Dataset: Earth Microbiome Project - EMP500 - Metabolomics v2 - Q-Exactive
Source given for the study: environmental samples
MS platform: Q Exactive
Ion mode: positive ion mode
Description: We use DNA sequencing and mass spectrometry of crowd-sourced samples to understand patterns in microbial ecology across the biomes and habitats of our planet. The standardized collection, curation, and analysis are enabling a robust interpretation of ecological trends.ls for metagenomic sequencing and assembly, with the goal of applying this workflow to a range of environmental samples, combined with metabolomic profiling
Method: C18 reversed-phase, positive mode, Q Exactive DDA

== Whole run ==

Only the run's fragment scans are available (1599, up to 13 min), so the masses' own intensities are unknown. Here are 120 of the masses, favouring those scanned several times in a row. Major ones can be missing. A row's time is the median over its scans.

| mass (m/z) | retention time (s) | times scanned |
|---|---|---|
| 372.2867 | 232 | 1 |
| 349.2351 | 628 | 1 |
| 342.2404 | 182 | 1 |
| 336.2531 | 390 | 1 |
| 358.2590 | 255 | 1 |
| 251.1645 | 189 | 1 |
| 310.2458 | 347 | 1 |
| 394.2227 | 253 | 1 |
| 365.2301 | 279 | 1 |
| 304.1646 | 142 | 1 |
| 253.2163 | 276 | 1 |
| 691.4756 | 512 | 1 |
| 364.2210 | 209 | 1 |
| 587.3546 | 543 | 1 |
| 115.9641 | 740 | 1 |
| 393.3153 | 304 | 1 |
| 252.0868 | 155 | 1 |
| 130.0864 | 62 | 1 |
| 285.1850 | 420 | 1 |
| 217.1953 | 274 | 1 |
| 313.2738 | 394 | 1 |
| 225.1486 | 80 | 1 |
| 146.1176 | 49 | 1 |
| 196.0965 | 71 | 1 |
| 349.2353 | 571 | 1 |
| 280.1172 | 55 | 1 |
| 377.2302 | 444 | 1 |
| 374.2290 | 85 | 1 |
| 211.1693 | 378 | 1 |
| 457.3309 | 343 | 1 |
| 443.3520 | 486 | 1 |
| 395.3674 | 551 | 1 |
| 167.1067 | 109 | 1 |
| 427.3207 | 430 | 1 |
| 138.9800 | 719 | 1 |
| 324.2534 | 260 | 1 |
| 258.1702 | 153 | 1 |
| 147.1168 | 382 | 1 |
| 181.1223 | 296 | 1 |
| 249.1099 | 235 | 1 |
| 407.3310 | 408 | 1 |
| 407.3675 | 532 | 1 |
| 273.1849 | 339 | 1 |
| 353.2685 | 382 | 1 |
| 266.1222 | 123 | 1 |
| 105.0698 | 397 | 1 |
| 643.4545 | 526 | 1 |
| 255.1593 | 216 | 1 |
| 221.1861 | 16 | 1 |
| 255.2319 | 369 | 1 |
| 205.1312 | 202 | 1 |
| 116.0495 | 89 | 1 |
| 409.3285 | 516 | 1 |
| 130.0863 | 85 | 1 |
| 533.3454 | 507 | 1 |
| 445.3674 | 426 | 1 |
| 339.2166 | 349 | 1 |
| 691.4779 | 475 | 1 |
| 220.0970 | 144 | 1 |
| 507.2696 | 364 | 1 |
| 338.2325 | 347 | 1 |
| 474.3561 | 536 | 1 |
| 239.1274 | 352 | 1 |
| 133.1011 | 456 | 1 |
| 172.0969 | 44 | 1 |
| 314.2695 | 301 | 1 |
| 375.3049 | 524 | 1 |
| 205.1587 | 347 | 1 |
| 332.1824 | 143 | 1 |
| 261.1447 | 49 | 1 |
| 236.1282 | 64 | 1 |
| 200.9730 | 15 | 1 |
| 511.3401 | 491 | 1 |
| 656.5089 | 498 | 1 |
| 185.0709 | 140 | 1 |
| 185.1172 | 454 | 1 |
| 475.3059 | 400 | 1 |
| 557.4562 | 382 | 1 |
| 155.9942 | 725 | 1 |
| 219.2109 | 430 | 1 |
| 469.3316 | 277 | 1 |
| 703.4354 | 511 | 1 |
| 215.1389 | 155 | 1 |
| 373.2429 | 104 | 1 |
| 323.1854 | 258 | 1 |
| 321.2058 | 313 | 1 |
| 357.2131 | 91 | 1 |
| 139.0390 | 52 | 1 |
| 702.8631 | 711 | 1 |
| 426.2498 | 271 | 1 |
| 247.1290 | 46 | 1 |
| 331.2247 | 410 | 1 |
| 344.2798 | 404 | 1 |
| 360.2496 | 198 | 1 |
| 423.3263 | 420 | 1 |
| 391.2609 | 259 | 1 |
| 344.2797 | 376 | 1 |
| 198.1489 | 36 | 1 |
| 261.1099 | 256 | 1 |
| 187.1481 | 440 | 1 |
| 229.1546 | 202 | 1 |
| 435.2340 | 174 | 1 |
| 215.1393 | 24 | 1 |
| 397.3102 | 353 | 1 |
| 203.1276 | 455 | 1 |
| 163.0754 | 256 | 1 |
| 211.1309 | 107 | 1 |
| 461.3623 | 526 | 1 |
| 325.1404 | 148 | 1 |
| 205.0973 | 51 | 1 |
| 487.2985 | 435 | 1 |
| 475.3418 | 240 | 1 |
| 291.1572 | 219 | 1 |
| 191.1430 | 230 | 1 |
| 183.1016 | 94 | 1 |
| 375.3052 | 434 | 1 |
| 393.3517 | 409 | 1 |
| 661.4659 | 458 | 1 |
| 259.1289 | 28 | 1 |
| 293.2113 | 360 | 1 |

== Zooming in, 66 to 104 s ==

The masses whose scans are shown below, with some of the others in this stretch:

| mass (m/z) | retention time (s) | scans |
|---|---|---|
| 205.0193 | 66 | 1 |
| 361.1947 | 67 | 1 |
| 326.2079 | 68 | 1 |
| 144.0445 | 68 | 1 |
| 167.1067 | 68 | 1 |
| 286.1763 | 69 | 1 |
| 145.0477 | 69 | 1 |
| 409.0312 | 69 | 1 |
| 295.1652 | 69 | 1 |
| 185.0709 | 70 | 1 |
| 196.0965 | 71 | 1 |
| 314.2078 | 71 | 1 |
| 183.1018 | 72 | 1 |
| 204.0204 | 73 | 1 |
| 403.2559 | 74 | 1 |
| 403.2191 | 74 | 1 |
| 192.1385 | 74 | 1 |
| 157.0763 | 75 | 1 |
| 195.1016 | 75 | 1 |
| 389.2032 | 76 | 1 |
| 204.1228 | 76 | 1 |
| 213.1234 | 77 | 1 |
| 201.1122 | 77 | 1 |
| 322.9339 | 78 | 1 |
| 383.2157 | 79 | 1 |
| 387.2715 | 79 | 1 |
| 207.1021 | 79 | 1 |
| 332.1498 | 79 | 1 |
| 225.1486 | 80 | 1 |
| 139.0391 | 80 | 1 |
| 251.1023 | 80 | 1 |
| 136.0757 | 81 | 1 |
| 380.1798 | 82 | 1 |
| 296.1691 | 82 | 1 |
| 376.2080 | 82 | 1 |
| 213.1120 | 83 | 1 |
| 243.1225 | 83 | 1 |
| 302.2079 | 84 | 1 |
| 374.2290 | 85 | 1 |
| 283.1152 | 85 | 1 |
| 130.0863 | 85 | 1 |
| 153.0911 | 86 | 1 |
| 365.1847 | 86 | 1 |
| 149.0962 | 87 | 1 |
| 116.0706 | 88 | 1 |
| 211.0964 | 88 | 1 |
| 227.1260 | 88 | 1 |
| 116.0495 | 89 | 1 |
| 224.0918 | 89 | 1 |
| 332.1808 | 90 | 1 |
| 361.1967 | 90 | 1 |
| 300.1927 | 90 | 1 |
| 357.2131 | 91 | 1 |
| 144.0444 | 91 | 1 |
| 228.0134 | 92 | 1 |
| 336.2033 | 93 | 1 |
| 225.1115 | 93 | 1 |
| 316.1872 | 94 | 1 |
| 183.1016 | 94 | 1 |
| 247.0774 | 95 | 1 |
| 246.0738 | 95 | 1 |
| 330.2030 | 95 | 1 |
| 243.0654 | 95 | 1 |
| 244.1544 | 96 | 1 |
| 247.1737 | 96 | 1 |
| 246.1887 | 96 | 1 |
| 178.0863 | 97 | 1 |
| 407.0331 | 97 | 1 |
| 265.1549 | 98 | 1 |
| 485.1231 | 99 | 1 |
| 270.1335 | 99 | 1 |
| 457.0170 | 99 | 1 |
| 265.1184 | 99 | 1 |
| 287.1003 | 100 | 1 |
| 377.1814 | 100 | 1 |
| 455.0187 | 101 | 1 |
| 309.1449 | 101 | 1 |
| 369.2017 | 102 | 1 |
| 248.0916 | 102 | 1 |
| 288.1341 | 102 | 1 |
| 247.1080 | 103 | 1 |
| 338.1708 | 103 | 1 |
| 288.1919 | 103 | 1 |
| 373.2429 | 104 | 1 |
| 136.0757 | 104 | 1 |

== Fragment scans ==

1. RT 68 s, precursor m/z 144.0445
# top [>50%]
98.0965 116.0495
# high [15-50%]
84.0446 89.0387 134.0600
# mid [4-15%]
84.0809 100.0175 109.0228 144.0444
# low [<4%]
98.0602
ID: Composition C9H6NO+; not identified further.
Candidates for C9H7NO2 [M+H-H2O]+, with the chance of each:
0.21 Indole-2-carboxylic acid, O=C(O)c1cc2ccccc2[nH]1
0.79 other
Assigned peaks:
89.0387: C7H5+
116.0495: C8H6N+
144.0444: C9H6NO+ precursor

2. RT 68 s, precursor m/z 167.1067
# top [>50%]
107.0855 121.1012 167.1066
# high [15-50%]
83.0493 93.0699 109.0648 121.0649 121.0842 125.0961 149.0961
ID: Composition C10H15O2+; not identified further.
Assigned peaks:
83.0493: C5H7O+
93.0699: C7H9+
107.0855: C8H11+
109.0648: C7H9O+
121.0649: C8H9O+
125.0961: C8H13O+
149.0961: C10H13O+
167.1066: C10H15O2+ precursor

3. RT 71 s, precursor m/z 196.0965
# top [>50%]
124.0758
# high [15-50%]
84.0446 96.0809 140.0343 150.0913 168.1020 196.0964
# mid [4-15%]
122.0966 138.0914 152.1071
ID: Composition C10H14NO3+; not identified further.
Assigned peaks:
84.0446: C4H6NO+
96.0809: C6H10N+
122.0966: C8H12N+
124.0758: C7H10NO+
138.0914: C8H12NO+
140.0343: C6H6NO3+
150.0913: C9H12NO+
152.1071: C9H14NO+
168.1020: C9H14NO2+
196.0964: C10H14NO3+ precursor

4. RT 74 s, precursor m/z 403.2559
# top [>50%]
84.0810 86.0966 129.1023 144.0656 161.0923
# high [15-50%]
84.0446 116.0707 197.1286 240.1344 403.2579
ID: C18H35N4O6+; most likely C18H34N4O6 as [M+H]+. No structure assigned. A better scan would help confirm this.
Assigned peaks:
84.0446: C4H6NO+
84.0810: C5H10N+
86.0966: C5H12N+
116.0707: C5H10NO2+
129.1023: C6H13N2O+
144.0656: C6H10NO3+
161.0923: C6H13N2O3+
197.1286: C10H17N2O2+
240.1344: C11H18N3O3+
403.2579: C18H35N4O6+ precursor

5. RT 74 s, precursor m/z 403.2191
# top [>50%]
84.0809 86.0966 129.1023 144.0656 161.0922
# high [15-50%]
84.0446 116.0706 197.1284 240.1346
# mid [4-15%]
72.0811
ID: C17H31N4O7+; most likely C17H30N4O7 as [M+H]+. No structure assigned.
Assigned peaks:
72.0811: C4H10N+
84.0446: C4H6NO+
84.0809: C5H10N+
86.0966: C5H12N+
116.0706: C5H10NO2+
129.1023: C6H13N2O+
144.0656: C6H10NO3+
161.0922: C6H13N2O3+
197.1284: C10H17N2O2+
240.1346: C11H18N3O3+

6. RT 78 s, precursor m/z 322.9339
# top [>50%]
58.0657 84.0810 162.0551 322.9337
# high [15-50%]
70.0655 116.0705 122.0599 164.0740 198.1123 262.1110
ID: Fragments with one fitting formula: 122.0599 C7H8NO+, 116.0705 C5H10NO2+, 84.0810 C5H10N+, 70.0655 C4H8N+. No formula scored well. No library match.

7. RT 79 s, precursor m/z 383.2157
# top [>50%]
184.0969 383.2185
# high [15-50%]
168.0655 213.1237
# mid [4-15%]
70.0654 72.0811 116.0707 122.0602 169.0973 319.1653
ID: Fragments with one fitting formula: 169.0973 C8H13N2O2+, 168.0655 C8H10NO3+, 122.0602 C7H8NO+, 116.0707 C5H10NO2+, 72.0811 C4H10N+, 70.0654 C4H8N+. No formula scored well. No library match.

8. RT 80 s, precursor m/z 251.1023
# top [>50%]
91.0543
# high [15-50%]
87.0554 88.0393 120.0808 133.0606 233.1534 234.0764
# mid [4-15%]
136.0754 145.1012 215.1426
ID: Tentative composition C12H15N2O4+.
Candidates for C12H14N2O4 [M+H]+, with the chance of each:
0.12 2-amino-4-oxo-4-[(2-phenylacetyl)amino]butanoic acid, NC(CC(=O)NC(=O)Cc1ccccc1)C(=O)O
0.88 other
Assigned peaks:
87.0554: C3H7N2O+
88.0393: C3H6NO2+
91.0543: C7H7+
120.0808: C8H10N+
133.0606: C4H9N2O3+
136.0754: C8H10NO+
234.0764: C12H12NO4+

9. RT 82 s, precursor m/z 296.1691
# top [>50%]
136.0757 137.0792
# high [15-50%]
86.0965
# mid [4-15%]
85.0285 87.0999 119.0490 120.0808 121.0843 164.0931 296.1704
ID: Tentative composition C15H23N2O4+. The selected precursor is its M+1 isotope peak.

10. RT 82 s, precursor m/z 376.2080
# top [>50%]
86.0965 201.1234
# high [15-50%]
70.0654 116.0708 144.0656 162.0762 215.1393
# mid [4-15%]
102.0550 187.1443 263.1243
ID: C16H30N3O7+; most likely C16H29N3O7 as [M+H]+. No structure assigned. Class: Polypeptides.
Assigned peaks:
70.0654: C4H8N+
86.0965: C5H12N+
102.0550: C4H8NO2+
116.0708: C5H10NO2+
144.0656: C6H10NO3+
162.0762: C6H12NO4+
187.1443: C9H19N2O2+
201.1234: C9H17N2O3+
215.1393: C10H19N2O3+
263.1243: C10H19N2O6+

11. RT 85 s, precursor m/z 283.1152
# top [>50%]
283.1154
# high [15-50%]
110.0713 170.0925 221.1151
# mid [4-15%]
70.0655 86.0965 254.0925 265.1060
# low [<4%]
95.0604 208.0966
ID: Best formula C10H14N6O4 as [M+H]+; not identified further.
Assigned peaks:
70.0655: C4H8N+
86.0965: C5H12N+
95.0604: C5H7N2+
110.0713: C5H8N3+
170.0925: C7H12N3O2+
221.1151: C9H13N6O+
283.1154: C10H15N6O4+ precursor

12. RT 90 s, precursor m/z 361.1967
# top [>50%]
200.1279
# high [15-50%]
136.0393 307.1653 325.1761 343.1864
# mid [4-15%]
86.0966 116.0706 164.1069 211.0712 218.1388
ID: C16H29N2O7+; most likely C16H28N2O7 as [M+H]+. No structure assigned. Class: Carboxylic acids and derivatives.
Assigned peaks:
86.0966: C5H12N+
116.0706: C5H10NO2+
136.0393: C7H6NO2+
164.1069: C10H14NO+
200.1279: C10H18NO3+
218.1388: C10H20NO4+
307.1653: C16H23N2O4+
325.1761: C16H25N2O5+
343.1864: C16H27N2O6+

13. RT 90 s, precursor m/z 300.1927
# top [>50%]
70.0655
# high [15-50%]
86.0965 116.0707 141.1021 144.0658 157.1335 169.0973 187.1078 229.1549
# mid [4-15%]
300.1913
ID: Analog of diprotin A (CCC(C)C(N)C(=O)N1CCCC1C(=O)NC(C(=O)O)C(C)CC); mass difference -42.0470, -C3H6. (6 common, 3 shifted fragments) Ion C14H26N3O4+, neutral C14H25N3O4. Treat the relationship as a lead only.
Assigned peaks:
70.0655: C4H8N+
86.0965: C5H12N+
116.0707: C5H10NO2+
141.1021: C7H13N2O+
169.0973: C8H13N2O2+
187.1078: C8H15N2O3+
229.1549: C11H21N2O3+
300.1913: C14H26N3O4+ precursor

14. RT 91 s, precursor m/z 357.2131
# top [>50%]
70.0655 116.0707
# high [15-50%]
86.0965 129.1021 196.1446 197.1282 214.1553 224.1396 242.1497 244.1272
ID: C16H29N4O5+; most likely C16H28N4O5 as [M+H]+. No structure assigned.
Candidates for C16H28N4O5 [M+H]+, with the chance of each:
0.10 Gln-Ile-Pro, CCC(C)C(NC(=O)C(N)CCC(N)=O)C(=O)N1CCCC1C(=O)O
0.08 Gln-Leu-Pro, CC(C)CC(NC(=O)C(N)CCC(N)=O)C(=O)N1CCCC1C(=O)O
0.82 other
Assigned peaks:
70.0655: C4H8N+
86.0965: C5H12N+
116.0707: C5H10NO2+
129.1021: C6H13N2O+
196.1446: C10H18N3O+
197.1282: C10H17N2O2+
214.1553: C10H20N3O2+
224.1396: C11H18N3O2+
242.1497: C11H20N3O3+

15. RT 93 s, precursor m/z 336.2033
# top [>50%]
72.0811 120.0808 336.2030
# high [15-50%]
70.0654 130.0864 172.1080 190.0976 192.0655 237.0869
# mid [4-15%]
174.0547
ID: C16H26N5O3+; most likely C16H25N5O3 as [M+H]+. No structure assigned. Class: Carboxylic acids and derivatives.
Candidates for C16H25N5O3 [M+H]+, with the chance of each:
0.12 COC(=O)C(CCCNC(=N)N)NC(=O)C(N)Cc1ccccc1 (in silico)
0.06 N=C(N)NCCCCC(NC(=O)C(N)Cc1ccccc1)C(=O)O (in silico)
0.82 other
Assigned peaks:
70.0654: C4H8N+
72.0811: C4H10N+
120.0808: C8H10N+
130.0864: C6H12NO2+
172.1080: C7H14N3O2+
174.0547: C10H8NO2+
190.0976: C10H12N3O+
192.0655: C10H10NO3+
336.2030: C16H26N5O3+ precursor

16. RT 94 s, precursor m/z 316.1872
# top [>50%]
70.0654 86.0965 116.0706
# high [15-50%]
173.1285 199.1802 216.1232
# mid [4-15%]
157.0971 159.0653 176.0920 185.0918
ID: C14H26N3O5+; most likely C14H25N3O5 as [M+H]+. No structure assigned.
Candidates for C14H25N3O5 [M+H]+, with the chance of each:
0.17 Ser-Ile-Pro, CCC(C)C(NC(=O)C(N)CO)C(=O)N1CCCC1C(=O)O
0.05 Ser-Leu-Pro, CC(C)CC(NC(=O)C(N)CO)C(=O)N1CCCC1C(=O)O
0.05 Ile-Ser-Pro, CCC(C)C(N)C(=O)NC(CO)C(=O)N1CCCC1C(=O)O
0.73 other
Assigned peaks:
70.0654: C4H8N+
86.0965: C5H12N+
116.0706: C5H10NO2+
157.0971: C7H13N2O2+
159.0653: C7H11O4+
173.1285: C8H17N2O2+
176.0920: C7H14NO4+
185.0918: C8H13N2O3+
199.1802: C11H23N2O+
216.1232: C10H18NO4+

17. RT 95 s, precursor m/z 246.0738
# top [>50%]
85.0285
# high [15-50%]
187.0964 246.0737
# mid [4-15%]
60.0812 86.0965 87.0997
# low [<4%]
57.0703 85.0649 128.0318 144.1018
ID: C11H13NNaO4+; most likely C11H13NO4 as [M+Na]+. No structure assigned. Class: Carboxylic acids and derivatives. This ion alone may not settle the call.
Assigned peaks:
60.0812: C3H10N+
85.0285: C4H5O2+
246.0737: C11H13NNaO4+ precursor

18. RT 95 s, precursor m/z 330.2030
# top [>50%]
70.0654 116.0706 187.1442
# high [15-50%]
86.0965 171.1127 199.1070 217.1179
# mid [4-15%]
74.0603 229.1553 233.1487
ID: C15H28N3O5+; most likely C15H27N3O5 as [M+H]+. No structure assigned.
Candidates for C15H27N3O5 [M+H]+, with the chance of each:
0.18 Thr-Ile-Pro, CCC(C)C(NC(=O)C(N)C(C)O)C(=O)N1CCCC1C(=O)O
0.04 Thr-Pro-Ile, CCC(C)C(NC(=O)C1CCCN1C(=O)C(N)C(C)O)C(=O)O
0.78 other
Assigned peaks:
70.0654: C4H8N+
74.0603: C3H8NO+
86.0965: C5H12N+
116.0706: C5H10NO2+
171.1127: C8H15N2O2+
187.1442: C9H19N2O2+
199.1070: C9H15N2O3+
217.1179: C9H17N2O4+
229.1553: C11H21N2O3+
233.1487: C10H21N2O4+

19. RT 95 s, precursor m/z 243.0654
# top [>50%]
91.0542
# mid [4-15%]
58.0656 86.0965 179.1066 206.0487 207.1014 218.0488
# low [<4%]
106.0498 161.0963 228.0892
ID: Fragments with one fitting formula: 91.0542 C7H7+, 86.0965 C5H12N+. No formula scored well. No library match.

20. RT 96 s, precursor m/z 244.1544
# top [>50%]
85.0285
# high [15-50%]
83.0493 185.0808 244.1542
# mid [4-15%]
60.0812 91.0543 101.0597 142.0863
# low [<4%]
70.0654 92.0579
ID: Lipid CAR 5:1 (C12H22NO4, [M]+), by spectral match.
Assigned peaks:
60.0812: C3H10N+
83.0493: C5H7O+
85.0285: C4H5O2+
101.0597: C5H9O2+
185.0808: C9H13O4+
244.1542: C12H22NO4+ precursor

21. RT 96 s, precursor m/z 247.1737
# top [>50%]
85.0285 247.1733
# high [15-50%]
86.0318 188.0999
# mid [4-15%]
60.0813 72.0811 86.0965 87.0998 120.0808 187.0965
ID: Tentative composition C12H24NO4+. The selected precursor is its M+1 isotope peak.

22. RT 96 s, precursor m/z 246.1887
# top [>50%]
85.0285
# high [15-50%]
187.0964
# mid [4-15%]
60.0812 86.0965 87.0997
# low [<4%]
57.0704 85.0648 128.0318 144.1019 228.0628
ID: Fragments with one fitting formula: 86.0965 C5H12N+, 60.0812 C3H10N+. No formula scored well. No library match.

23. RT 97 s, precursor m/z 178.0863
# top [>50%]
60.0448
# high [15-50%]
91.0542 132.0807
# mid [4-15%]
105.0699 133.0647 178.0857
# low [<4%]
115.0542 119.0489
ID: Composition C10H12NO2+; not identified further. Class: Benzene and substituted derivatives.
Candidates for C10H11NO2 [M+H]+, with the chance of each:
0.08 benzylpenilloaldehyde, O=CCNC(=O)Cc1ccccc1
0.04 N-formyl-N-methyl-2-phenylacetamide, CN(C=O)C(=O)Cc1ccccc1
0.88 other
Assigned peaks:
60.0448: C2H6NO+
91.0542: C7H7+
105.0699: C8H9+
132.0807: C9H10N+
133.0647: C9H9O+
178.0857: C10H12NO2+ precursor

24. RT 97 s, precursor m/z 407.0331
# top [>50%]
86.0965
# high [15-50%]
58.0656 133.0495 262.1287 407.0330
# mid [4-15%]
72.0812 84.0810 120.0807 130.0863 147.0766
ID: Tentative composition C15H25Br2N2O+.
Candidates for C15H24Br2N2O [M+H]+, with the chance of each:
0.39 Aplysamine-1, CN(C)CCCOc1c(Br)cc(CCN(C)C)cc1Br
0.03 CNCCCc1cc(Br)c(OCCCN(C)C)c(Br)c1 (in silico)
0.58 other
Assigned peaks:
58.0656: C3H8N+
72.0812: C4H10N+
84.0810: C5H10N+
86.0965: C5H12N+
120.0807: C8H10N+
407.0330: C15H25Br2N2O+ precursor

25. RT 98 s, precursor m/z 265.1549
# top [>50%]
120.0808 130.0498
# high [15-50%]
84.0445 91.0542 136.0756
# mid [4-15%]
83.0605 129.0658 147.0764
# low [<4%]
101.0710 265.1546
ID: C14H21N2O3+; most likely C14H20N2O3 as [M+H]+. No structure assigned.
Assigned peaks:
83.0605: C4H7N2+
84.0445: C4H6NO+
91.0542: C7H7+
120.0808: C8H10N+
129.0658: C5H9N2O2+
130.0498: C5H8NO3+
136.0756: C8H10NO+
147.0764: C5H11N2O3+
265.1546: C14H21N2O3+ precursor

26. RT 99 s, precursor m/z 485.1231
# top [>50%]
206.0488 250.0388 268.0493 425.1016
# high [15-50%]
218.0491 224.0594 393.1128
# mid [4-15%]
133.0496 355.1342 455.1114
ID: Precursor loses C2H4O2 to 425.1016. Fragments with one fitting formula: 133.0496 C5H9O4+. No formula scored well. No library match.

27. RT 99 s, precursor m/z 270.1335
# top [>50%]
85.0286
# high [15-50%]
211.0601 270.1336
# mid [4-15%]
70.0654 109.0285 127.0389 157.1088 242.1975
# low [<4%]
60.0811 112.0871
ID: Composition C13H20NO5+; not identified further.
Assigned peaks:
70.0654: C4H8N+
85.0286: C4H5O2+
109.0285: C6H5O2+
127.0389: C6H7O3+
211.0601: C10H11O5+
270.1336: C13H20NO5+ precursor

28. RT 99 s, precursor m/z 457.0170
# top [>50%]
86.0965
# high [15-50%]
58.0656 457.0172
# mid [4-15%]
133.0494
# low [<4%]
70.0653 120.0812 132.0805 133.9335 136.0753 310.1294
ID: Fragments with one fitting formula: 133.0494 C5H9O4+, 86.0965 C5H12N+, 58.0656 C3H8N+. Formula candidates: C11H15N4O12P2+, score 0.22; C20H13N2O7S2+, score 0.09. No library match.

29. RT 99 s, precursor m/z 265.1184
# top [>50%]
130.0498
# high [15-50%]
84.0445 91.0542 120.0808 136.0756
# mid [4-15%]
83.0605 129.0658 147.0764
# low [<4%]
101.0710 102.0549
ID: Level 2: Phenylacetylglutamine | C13H16N2O4 | [M+H]+ | NC(=O)CCC(NC(=O)Cc1ccccc1)C(=O)O.
Assigned peaks:
83.0605: C4H7N2+
84.0445: C4H6NO+
91.0542: C7H7+ benzyl/tropylium
101.0710: C4H9N2O+
102.0549: C4H8NO2+
129.0658: C5H9N2O2+
130.0498: C5H8NO3+ from *C(CCC(N)=O)C(=O)O
136.0756: C8H10NO+ from *NC(=O)Cc1ccccc1
147.0764: C5H11N2O3+ from *NC(CCC(N)=O)C(=O)O

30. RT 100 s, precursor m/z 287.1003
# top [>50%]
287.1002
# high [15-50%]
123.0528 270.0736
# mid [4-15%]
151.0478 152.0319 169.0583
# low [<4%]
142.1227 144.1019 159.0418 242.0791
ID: Appears at about the same time as scan 29, and the two masses fit one molecule, C13H16N2O4, as [M+H]+ there and [M+Na]+ here. Putatively Phenylacetylglutamine (C13H16N2O4, [M+Na]+): NC(=O)CCC(NC(=O)Cc1ccccc1)C(=O)O A positional isomer or stereoisomer could give the same spectrum.
Assigned peaks:
123.0528: C4H8N2NaO+
151.0478: C5H8N2NaO2+
152.0319: C5H7NNaO3+
169.0583: C5H10N2NaO3+
270.0736: C13H13NNaO4+
287.1002: C13H16N2NaO4+ precursor

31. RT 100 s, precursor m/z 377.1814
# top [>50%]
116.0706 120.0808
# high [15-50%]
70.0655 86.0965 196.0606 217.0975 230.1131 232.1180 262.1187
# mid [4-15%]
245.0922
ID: Likely Phe-Asn-Pro, NC(=O)CC(NC(=O)C(N)Cc1ccccc1)C(=O)N1CCCC1C(=O)O or a close isomer (C18H24N4O5, [M+H]+).
Assigned peaks:
70.0655: C4H8N+
86.0965: C5H12N+
116.0706: C5H10NO2+
120.0808: C8H10N+
196.0606: C9H10NO4+
217.0975: C12H13N2O2+
230.1131: C9H16N3O4+
232.1180: C10H18NO5+
245.0922: C13H13N2O3+
262.1187: C13H16N3O3+

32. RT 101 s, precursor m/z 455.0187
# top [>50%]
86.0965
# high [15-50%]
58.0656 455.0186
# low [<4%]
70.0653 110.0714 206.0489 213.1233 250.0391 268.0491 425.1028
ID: Fragments with one fitting formula: 86.0965 C5H12N+, 58.0656 C3H8N+. Formula candidates: C12H17N4O9P2S+, score 0.19. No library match.

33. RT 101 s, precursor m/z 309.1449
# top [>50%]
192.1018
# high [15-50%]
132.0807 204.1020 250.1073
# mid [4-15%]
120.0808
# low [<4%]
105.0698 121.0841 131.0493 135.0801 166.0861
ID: C15H21N2O5+; most likely C15H20N2O5 as [M+H]+. No structure assigned.
Assigned peaks:
120.0808: C8H10N+
132.0807: C9H10N+
192.1018: C11H14NO2+
204.1020: C12H14NO2+
250.1073: C13H16NO4+

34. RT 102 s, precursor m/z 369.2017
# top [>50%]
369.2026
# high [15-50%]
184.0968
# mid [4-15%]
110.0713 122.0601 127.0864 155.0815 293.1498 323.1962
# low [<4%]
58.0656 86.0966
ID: Tentative composition C18H29N2O6+.
Candidates for C18H28N2O6 [M+H]+, with the chance of each:
0.15 CCOC(=O)C1CCN(C(=O)C(=O)N2CCC(C(=O)OCC)CC2)CC1
0.85 other
Assigned peaks:
58.0656: C3H8N+
86.0966: C5H12N+
122.0601: C7H8NO+
127.0864: C6H11N2O+
155.0815: C7H11N2O2+
184.0968: C9H14NO3+
293.1498: C15H21N2O4+
323.1962: C17H27N2O4+
369.2026: C18H29N2O6+ precursor

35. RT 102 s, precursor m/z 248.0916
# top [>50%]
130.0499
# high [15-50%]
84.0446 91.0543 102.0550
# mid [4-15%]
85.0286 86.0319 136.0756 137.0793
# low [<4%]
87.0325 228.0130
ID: Tentatively N-Phenylacetylglutamic acid, O=C(O)CCC(NC(=O)Cc1ccccc1)C(=O)O or a related isomer (C13H15NO5, [M+H-H2O]+).
Candidates for C13H15NO5 [M+H-H2O]+, with the chance of each:
0.44 N-Phenylacetylglutamic acid, O=C(O)CCC(NC(=O)Cc1ccccc1)C(=O)O
0.56 other
Assigned peaks:
84.0446: C4H6NO+
85.0286: C4H5O2+
91.0543: C7H7+
102.0550: C4H8NO2+
130.0499: C5H8NO3+
136.0756: C8H10NO+

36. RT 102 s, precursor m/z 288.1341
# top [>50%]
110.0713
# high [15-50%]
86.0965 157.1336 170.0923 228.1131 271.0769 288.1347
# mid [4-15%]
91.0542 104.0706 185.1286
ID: Composition C15H18N3O3+; not identified further.
Assigned peaks:
86.0965: C5H12N+
91.0542: C7H7+
104.0706: C4H10NO2+
110.0713: C5H8N3+
170.0923: C7H12N3O2+
228.1131: C13H14N3O+
288.1347: C15H18N3O3+ precursor

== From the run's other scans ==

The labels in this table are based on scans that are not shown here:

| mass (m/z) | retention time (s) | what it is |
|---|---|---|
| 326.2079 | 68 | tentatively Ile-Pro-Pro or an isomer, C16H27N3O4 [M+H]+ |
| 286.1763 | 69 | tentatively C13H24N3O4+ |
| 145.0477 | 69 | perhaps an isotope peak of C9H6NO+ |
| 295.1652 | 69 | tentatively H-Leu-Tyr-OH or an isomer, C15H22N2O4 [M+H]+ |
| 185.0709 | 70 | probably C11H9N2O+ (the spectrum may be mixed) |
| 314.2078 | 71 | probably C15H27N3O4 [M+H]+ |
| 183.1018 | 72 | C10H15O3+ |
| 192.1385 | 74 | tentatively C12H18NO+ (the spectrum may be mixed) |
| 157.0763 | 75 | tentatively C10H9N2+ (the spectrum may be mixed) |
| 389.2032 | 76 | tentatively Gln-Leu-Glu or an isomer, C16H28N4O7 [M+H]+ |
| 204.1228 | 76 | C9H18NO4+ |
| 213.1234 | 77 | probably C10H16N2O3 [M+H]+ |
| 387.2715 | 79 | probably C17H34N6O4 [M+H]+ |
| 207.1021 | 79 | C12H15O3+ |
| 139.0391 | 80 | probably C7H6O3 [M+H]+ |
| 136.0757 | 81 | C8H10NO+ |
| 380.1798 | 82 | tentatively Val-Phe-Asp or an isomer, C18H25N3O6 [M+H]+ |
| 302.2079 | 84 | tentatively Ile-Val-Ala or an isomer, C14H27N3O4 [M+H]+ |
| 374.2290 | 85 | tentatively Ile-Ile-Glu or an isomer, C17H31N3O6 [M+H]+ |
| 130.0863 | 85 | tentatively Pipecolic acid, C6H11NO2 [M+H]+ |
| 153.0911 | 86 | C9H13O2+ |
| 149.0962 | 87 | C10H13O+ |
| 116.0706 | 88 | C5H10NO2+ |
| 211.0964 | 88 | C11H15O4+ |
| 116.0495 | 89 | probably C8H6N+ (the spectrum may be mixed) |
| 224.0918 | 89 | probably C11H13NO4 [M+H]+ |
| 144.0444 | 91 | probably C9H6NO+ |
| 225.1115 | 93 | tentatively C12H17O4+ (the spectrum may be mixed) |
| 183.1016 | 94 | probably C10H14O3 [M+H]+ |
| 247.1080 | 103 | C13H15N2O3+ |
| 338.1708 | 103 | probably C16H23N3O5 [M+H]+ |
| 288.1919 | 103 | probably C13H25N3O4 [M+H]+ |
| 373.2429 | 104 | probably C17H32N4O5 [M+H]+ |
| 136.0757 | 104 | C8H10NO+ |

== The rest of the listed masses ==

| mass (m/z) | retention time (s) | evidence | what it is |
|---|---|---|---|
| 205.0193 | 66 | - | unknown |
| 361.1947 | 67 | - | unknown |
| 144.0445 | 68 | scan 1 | C9H6NO+ |
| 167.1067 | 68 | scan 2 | C10H15O2+ |
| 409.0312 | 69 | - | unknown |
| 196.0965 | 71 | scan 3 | C10H14NO3+ |
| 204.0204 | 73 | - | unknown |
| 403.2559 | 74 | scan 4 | probably C18H34N4O6 [M+H]+ |
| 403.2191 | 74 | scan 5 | probably C17H30N4O7 [M+H]+ |
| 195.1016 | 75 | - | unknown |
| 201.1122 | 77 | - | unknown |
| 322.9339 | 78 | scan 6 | unknown |
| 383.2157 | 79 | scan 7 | unknown |
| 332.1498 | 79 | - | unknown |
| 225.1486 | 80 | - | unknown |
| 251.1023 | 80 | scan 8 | tentatively C12H15N2O4+ |
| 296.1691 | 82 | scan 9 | perhaps an isotope peak of C15H23N2O4+ |
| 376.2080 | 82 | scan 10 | probably C16H29N3O7 [M+H]+ |
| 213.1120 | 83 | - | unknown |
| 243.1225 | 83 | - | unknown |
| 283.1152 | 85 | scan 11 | probably C10H14N6O4 [M+H]+ |
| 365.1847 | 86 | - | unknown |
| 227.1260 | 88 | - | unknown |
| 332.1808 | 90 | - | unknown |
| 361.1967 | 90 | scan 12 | probably C16H28N2O7 [M+H]+ |
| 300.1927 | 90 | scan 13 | C14H26N3O4+ |
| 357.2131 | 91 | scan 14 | probably C16H28N4O5 [M+H]+ |
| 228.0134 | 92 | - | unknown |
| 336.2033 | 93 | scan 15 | probably C16H25N5O3 [M+H]+ |
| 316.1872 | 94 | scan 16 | probably C14H25N3O5 [M+H]+ |
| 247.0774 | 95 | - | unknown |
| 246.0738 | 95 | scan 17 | probably C11H13NO4 [M+Na]+ |
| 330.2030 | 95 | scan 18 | probably C15H27N3O5 [M+H]+ |
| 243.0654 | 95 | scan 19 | unknown |
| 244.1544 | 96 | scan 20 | putatively CAR 5:1, C12H22NO4 [M]+ |
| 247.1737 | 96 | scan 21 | perhaps an isotope peak of C12H24NO4+ |
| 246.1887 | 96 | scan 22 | unknown |
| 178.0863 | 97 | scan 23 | C10H12NO2+ |
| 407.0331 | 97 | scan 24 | tentatively C15H25Br2N2O+ |
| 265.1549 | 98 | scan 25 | probably C14H20N2O3 [M+H]+ |
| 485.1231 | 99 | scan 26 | unknown |
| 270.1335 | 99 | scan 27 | C13H20NO5+ |
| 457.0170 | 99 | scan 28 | unknown |
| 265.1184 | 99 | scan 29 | putatively Phenylacetylglutamine, C13H16N2O4 [M+H]+ |
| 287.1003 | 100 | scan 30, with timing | probably [M+Na]+ of the molecule that gives 265.1184 (putatively Phenylacetylglutamine) |
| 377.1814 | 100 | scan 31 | likely Phe-Asn-Pro or an isomer, C18H24N4O5 [M+H]+ |
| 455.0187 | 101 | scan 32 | unknown |
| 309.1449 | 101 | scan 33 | probably C15H20N2O5 [M+H]+ |
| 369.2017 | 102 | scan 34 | tentatively C18H29N2O6+ |
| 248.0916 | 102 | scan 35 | tentatively N-Phenylacetylglutamic acid or an isomer, C13H15NO5 [M+H-H2O]+ |
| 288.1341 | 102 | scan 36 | C15H18N3O3+ |

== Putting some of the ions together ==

- At 99 s, 2 masses probably come from one molecule, putatively Phenylacetylglutamine (C13H16N2O4): 265.1184 [M+H]+ and 287.1003 [M+Na]+.